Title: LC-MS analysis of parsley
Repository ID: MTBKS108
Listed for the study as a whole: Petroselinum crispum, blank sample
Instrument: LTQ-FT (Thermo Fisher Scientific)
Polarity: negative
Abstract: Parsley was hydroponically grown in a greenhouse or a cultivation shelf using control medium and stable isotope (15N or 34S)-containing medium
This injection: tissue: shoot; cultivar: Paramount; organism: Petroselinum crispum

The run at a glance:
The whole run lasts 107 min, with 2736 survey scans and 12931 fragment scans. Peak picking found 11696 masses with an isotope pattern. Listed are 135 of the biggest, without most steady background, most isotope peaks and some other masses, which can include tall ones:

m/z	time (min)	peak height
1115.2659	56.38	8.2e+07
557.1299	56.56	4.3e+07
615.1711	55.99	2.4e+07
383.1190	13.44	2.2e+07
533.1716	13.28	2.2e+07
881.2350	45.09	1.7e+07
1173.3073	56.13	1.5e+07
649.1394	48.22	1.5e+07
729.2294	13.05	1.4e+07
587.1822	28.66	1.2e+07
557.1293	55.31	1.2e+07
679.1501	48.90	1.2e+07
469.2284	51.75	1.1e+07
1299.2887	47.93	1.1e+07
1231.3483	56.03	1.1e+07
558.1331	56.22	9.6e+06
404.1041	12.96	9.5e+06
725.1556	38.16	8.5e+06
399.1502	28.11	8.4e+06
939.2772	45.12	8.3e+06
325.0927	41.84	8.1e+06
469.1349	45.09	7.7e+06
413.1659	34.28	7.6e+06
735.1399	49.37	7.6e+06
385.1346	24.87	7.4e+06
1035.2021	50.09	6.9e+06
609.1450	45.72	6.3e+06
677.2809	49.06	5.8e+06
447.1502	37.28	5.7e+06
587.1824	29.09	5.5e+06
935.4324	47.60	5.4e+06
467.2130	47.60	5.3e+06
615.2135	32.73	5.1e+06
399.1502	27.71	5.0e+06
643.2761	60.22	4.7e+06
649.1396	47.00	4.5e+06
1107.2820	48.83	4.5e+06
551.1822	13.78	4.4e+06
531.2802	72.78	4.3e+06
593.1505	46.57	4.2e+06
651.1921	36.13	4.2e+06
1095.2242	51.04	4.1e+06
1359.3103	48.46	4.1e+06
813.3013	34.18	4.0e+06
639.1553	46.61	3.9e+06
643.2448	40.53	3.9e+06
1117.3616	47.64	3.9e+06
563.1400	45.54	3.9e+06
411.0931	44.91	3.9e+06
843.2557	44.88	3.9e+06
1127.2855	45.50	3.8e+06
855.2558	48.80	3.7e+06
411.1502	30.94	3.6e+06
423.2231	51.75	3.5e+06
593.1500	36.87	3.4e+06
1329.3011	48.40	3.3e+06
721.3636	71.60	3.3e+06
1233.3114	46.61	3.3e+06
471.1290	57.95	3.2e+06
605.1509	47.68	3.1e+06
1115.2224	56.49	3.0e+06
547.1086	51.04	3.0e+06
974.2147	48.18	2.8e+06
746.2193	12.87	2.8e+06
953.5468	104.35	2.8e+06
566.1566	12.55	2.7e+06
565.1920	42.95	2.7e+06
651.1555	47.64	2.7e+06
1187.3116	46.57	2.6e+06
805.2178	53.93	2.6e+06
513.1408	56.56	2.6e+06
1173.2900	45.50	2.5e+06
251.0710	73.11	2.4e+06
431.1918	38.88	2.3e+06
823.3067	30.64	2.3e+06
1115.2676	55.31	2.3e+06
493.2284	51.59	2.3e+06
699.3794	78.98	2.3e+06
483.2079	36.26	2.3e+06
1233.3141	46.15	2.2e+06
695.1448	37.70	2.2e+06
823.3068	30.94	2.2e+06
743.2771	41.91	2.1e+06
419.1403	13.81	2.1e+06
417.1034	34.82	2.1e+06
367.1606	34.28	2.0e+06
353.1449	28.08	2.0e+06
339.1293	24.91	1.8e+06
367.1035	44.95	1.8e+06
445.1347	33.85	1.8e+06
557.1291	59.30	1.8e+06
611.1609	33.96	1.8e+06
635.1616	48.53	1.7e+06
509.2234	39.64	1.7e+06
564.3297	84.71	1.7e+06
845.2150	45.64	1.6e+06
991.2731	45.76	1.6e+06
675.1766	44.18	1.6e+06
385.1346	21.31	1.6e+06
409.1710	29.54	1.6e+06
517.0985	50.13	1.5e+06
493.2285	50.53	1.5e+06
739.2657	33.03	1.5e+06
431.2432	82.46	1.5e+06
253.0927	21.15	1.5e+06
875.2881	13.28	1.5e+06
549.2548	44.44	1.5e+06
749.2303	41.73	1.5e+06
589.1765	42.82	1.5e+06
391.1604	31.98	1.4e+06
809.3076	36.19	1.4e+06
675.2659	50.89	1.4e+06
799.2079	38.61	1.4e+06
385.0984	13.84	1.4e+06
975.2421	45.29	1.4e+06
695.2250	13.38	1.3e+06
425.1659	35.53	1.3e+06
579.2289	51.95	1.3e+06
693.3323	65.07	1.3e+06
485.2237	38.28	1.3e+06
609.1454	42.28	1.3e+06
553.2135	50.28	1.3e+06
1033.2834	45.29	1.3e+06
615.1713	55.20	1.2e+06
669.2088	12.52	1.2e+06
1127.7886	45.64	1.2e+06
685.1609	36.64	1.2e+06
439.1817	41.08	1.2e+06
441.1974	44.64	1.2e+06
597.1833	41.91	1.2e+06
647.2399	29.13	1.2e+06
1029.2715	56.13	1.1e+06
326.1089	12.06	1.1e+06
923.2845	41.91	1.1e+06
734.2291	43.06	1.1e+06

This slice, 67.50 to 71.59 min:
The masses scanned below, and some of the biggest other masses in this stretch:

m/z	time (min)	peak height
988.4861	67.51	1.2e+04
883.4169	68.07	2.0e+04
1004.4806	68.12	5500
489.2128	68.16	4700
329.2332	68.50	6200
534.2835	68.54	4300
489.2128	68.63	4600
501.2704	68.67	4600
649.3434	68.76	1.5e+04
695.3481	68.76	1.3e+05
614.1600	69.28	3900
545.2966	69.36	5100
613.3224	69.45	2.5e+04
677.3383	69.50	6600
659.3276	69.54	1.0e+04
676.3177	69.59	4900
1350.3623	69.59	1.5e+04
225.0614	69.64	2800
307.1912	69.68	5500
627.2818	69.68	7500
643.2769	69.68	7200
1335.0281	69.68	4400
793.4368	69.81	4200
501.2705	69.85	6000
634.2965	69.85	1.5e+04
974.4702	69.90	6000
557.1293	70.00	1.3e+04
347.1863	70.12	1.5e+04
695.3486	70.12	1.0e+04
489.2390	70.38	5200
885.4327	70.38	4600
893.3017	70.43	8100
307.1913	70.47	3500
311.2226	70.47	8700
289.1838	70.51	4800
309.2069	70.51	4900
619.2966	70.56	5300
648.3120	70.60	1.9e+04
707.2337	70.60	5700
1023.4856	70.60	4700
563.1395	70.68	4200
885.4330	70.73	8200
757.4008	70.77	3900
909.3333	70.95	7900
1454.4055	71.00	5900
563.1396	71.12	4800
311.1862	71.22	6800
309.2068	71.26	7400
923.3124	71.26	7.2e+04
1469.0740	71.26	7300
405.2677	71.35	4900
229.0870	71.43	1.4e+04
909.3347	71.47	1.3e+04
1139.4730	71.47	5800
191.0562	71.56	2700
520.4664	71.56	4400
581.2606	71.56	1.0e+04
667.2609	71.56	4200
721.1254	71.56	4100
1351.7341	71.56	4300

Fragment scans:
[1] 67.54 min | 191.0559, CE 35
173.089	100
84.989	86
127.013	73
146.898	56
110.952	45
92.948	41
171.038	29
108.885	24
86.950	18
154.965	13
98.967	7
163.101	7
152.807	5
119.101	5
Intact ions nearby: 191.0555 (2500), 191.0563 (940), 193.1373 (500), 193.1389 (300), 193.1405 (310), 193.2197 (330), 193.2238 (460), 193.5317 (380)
Ion formula probably C7H11O6-. This scan alone may not settle the call. Some main peaks are unassigned, so the spectrum may be mixed.

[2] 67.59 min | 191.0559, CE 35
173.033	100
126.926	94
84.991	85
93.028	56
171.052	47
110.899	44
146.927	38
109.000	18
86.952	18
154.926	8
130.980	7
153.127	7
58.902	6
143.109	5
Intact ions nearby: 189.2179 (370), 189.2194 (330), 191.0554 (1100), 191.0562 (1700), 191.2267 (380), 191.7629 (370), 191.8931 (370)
Ion formula probably C7H11O6-. This scan alone may not settle the call. Some main peaks are unassigned, so the spectrum may be mixed. The spectrum may be mixed.

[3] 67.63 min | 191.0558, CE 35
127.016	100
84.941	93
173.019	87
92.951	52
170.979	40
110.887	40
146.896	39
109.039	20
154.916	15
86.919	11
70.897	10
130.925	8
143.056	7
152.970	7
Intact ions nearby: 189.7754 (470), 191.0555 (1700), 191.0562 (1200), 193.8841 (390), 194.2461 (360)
Ion formula probably C7H11O6-. Some main peaks are unassigned, so the spectrum may be mixed.

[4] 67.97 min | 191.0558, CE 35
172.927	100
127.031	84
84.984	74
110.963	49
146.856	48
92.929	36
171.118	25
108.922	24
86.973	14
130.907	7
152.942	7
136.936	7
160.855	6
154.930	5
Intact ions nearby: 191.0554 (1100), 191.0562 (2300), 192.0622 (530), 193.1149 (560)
Ion formula probably C7H11O6-. This scan alone may not settle the call. Some main peaks are unassigned, so the spectrum may be mixed.

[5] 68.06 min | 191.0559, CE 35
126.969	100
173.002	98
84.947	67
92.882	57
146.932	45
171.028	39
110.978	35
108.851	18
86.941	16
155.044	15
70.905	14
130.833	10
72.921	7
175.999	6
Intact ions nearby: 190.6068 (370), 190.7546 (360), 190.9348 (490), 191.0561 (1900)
Ion formula probably C7H11O6-. Some main peaks are unassigned, so the spectrum may be mixed.

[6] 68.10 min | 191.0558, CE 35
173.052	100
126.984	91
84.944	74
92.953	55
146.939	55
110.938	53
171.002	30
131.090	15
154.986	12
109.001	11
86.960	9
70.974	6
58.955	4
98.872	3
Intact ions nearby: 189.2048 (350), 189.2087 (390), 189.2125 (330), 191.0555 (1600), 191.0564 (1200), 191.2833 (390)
Ion formula probably C7H11O6-. Some main peaks are unassigned, so the spectrum may be mixed. The spectrum may be mixed.

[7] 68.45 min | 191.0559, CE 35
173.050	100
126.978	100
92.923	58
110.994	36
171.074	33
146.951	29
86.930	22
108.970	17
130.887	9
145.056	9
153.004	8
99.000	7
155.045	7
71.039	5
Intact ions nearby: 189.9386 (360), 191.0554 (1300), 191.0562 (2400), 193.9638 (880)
Likely formula C7H12O6 ([M-H]-, ion C7H11O6-). Some main peaks are unassigned, so the spectrum may be mixed.

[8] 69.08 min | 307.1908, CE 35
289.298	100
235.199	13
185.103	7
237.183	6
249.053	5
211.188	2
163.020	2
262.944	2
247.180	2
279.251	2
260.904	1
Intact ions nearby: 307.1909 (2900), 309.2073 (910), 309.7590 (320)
Ion formula probably C18H27O4-. Some main peaks are unassigned, so the spectrum may be mixed.

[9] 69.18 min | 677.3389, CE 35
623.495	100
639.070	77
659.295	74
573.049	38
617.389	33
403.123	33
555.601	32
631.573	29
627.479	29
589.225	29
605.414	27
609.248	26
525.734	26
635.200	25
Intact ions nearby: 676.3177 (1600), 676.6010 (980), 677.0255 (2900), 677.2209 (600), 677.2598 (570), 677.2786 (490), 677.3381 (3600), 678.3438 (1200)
Ion formula probably C32H53O15-. Some main peaks are unassigned, so the spectrum may be mixed. The spectrum may be mixed.

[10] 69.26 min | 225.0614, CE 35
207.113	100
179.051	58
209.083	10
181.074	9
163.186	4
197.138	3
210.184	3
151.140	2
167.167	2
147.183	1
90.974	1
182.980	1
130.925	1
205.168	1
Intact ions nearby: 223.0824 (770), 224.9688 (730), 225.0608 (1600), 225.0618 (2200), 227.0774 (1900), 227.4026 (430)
Ion formula probably C7H13O8-. Some main peaks are unassigned, so the spectrum may be mixed. The spectrum may be mixed.

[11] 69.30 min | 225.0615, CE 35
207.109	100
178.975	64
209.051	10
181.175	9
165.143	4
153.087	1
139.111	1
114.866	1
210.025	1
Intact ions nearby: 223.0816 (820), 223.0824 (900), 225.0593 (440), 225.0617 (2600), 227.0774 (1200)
Ion formula probably C7H13O8-. This scan alone may not settle the call. Some main peaks are unassigned, so the spectrum may be mixed.

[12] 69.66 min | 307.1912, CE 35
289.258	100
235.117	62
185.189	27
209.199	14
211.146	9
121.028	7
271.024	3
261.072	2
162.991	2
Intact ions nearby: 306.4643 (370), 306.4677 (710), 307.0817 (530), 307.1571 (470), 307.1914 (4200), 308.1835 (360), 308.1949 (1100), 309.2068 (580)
Ion formula probably C18H27O4-. Some main peaks are unassigned, so the spectrum may be mixed.

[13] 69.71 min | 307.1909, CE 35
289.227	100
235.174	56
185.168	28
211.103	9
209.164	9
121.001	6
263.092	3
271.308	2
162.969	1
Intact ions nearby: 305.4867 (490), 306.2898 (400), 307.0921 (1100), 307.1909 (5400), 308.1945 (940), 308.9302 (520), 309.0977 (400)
Ion formula probably C18H27O4-. This scan alone may not settle the call. Some main peaks are unassigned, so the spectrum may be mixed.

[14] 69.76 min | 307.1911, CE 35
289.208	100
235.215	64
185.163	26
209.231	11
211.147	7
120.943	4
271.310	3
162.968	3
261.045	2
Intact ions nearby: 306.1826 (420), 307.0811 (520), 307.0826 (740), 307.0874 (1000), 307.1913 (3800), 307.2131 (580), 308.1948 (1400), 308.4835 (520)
Ion formula probably C18H27O4-. Some main peaks are unassigned, so the spectrum may be mixed.

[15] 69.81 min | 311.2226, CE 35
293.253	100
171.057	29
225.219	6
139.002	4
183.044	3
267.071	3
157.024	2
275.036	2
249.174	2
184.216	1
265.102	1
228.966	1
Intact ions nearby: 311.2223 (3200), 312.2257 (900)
Ion formula probably C18H31O4-. Some main peaks are unassigned, so the spectrum may be mixed.

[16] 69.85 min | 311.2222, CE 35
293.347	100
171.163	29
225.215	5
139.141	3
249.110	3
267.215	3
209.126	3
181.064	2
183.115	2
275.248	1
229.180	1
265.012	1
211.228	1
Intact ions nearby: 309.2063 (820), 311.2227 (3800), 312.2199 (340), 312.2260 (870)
Ion formula probably C18H31O4-. This scan alone may not settle the call. Some main peaks are unassigned, so the spectrum may be mixed.

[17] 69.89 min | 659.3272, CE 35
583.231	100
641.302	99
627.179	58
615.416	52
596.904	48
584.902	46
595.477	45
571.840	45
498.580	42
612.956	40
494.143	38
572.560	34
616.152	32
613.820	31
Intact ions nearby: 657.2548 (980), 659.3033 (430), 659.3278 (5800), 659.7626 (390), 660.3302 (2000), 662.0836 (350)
Ion formula probably C32H51O14-. Some main peaks are unassigned, so the spectrum may be mixed.

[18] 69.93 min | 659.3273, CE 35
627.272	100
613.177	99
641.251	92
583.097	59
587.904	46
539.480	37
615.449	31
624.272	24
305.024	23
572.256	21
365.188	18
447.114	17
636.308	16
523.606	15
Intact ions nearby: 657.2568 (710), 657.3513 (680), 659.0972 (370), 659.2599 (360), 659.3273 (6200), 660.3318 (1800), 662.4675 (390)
Ion formula probably C32H51O14-. Some main peaks are unassigned, so the spectrum may be mixed.

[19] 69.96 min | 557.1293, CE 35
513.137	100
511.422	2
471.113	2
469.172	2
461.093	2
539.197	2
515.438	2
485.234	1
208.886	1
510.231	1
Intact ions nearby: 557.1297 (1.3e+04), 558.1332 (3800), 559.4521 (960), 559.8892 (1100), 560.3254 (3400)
Tentative formulas, best first: C20H30O16P- 0.18. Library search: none.

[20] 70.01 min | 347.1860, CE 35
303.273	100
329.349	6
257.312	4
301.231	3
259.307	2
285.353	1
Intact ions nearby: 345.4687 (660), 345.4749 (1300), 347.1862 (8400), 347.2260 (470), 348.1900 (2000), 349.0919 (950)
Ion formula probably C20H27O5-. Some main peaks are unassigned, so the spectrum may be mixed.

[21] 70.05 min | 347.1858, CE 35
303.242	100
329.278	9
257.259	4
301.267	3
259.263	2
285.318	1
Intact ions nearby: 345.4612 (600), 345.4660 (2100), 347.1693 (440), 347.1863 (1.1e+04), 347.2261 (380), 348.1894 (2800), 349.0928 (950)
Ion formula probably C20H27O5-. Some main peaks are unassigned, so the spectrum may be mixed.

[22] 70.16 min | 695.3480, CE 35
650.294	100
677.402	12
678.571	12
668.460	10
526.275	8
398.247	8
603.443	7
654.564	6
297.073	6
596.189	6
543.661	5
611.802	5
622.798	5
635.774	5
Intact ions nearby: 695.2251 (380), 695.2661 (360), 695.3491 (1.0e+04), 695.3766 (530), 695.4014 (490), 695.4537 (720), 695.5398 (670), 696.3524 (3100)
Tentative formulas, best first: C43H49F2N2O2S- 0.13. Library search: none.

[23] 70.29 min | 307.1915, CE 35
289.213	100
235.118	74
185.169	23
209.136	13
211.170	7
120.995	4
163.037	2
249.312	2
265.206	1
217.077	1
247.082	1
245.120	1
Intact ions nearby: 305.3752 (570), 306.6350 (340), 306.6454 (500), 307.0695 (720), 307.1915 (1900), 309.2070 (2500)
Ion formula probably C18H27O4-. Some main peaks are unassigned, so the spectrum may be mixed.

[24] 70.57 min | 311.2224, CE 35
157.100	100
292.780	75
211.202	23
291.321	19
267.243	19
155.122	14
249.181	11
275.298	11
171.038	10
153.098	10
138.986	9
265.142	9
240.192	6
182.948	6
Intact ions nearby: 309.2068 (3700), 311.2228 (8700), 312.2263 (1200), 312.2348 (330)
Ion formula probably C18H31O4-. Some main peaks are unassigned, so the spectrum may be mixed.

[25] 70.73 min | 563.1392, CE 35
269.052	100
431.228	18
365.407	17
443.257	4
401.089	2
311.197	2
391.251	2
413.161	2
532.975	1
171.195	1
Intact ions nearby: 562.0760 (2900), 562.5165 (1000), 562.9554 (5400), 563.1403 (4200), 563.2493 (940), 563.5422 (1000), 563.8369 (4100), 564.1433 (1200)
Likely formula C26H28O14 ([M-H]-, ion C26H27O14-). The spectrum may be mixed.
Ranked candidates for C26H28O14 [M-H]-: Apiin, O=c1cc(-c2ccc(O)cc2)oc2cc(OC3OC(CO)C(O)C(O)C3OC3OCC(O)(CO)C3O)cc(O)c12 (29%) | O=c1cc(-c2ccc(OC3OC(CO)C(OC4OC(CO)C(O)C4O)C(O)C3O)cc2)oc2cc(O)cc(O)c12 (3%) | not listed (68%)
Annotated peaks: m/z 269.052 C8H13O10-

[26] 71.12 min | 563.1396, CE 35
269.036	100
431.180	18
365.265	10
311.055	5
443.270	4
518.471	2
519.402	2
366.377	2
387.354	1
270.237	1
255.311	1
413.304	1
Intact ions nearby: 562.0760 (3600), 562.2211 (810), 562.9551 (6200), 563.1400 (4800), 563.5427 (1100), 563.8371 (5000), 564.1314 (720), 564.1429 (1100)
Tentative formulas, best first: C18H33N2O14P2- 0.14; C20H28N4O13P- 0.13. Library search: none. The spectrum may be mixed.

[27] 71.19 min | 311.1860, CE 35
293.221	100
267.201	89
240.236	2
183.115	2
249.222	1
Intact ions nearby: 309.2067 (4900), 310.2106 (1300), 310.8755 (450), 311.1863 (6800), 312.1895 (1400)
Ion formula probably C17H27O5-. Some main peaks are unassigned, so the spectrum may be mixed.

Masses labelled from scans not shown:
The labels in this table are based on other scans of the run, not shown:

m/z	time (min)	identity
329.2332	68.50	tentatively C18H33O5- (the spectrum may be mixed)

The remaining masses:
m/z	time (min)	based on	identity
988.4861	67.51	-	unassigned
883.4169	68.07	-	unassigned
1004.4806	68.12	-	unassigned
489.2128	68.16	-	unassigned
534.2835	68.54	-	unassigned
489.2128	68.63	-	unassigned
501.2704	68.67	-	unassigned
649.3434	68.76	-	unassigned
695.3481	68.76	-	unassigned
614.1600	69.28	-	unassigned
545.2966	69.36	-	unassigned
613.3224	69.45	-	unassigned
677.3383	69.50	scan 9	tentatively C32H53O15- (the spectrum may be mixed)
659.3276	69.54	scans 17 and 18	tentatively C32H51O14- (the spectrum may be mixed)
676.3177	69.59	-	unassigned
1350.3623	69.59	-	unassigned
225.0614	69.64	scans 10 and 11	tentatively C7H13O8- (the spectrum may be mixed)
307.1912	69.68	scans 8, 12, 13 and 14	tentatively C18H27O4- (the spectrum may be mixed)
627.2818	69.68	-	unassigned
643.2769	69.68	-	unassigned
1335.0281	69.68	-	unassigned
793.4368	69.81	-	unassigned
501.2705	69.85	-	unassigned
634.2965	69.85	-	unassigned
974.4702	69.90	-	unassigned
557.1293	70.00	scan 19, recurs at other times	unassigned (perhaps background, or a peak's tail)
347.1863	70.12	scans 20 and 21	tentatively C20H27O5- (the spectrum may be mixed)
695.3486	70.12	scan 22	unassigned
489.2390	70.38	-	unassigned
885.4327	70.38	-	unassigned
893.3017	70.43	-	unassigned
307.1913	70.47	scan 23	tentatively C18H27O4- (the spectrum may be mixed)
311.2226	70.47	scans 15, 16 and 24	tentatively C18H31O4- (the spectrum may be mixed)
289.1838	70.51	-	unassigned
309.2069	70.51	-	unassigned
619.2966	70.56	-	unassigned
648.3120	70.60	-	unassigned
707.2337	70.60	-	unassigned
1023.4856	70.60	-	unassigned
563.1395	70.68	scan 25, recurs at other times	probably C26H28O14 [M-H]- (the spectrum may be mixed) (perhaps background, or a peak's tail)
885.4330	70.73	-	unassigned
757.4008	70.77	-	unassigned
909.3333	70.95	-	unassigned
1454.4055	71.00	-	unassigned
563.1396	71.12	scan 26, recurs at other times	unassigned (perhaps background, or a peak's tail)
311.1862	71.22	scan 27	tentatively C17H27O5- (the spectrum may be mixed)
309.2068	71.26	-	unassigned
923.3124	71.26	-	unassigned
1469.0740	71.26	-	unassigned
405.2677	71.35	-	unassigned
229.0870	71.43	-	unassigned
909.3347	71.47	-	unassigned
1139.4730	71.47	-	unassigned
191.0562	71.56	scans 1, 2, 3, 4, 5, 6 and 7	probably C7H12O6 [M-H]- (the spectrum may be mixed)
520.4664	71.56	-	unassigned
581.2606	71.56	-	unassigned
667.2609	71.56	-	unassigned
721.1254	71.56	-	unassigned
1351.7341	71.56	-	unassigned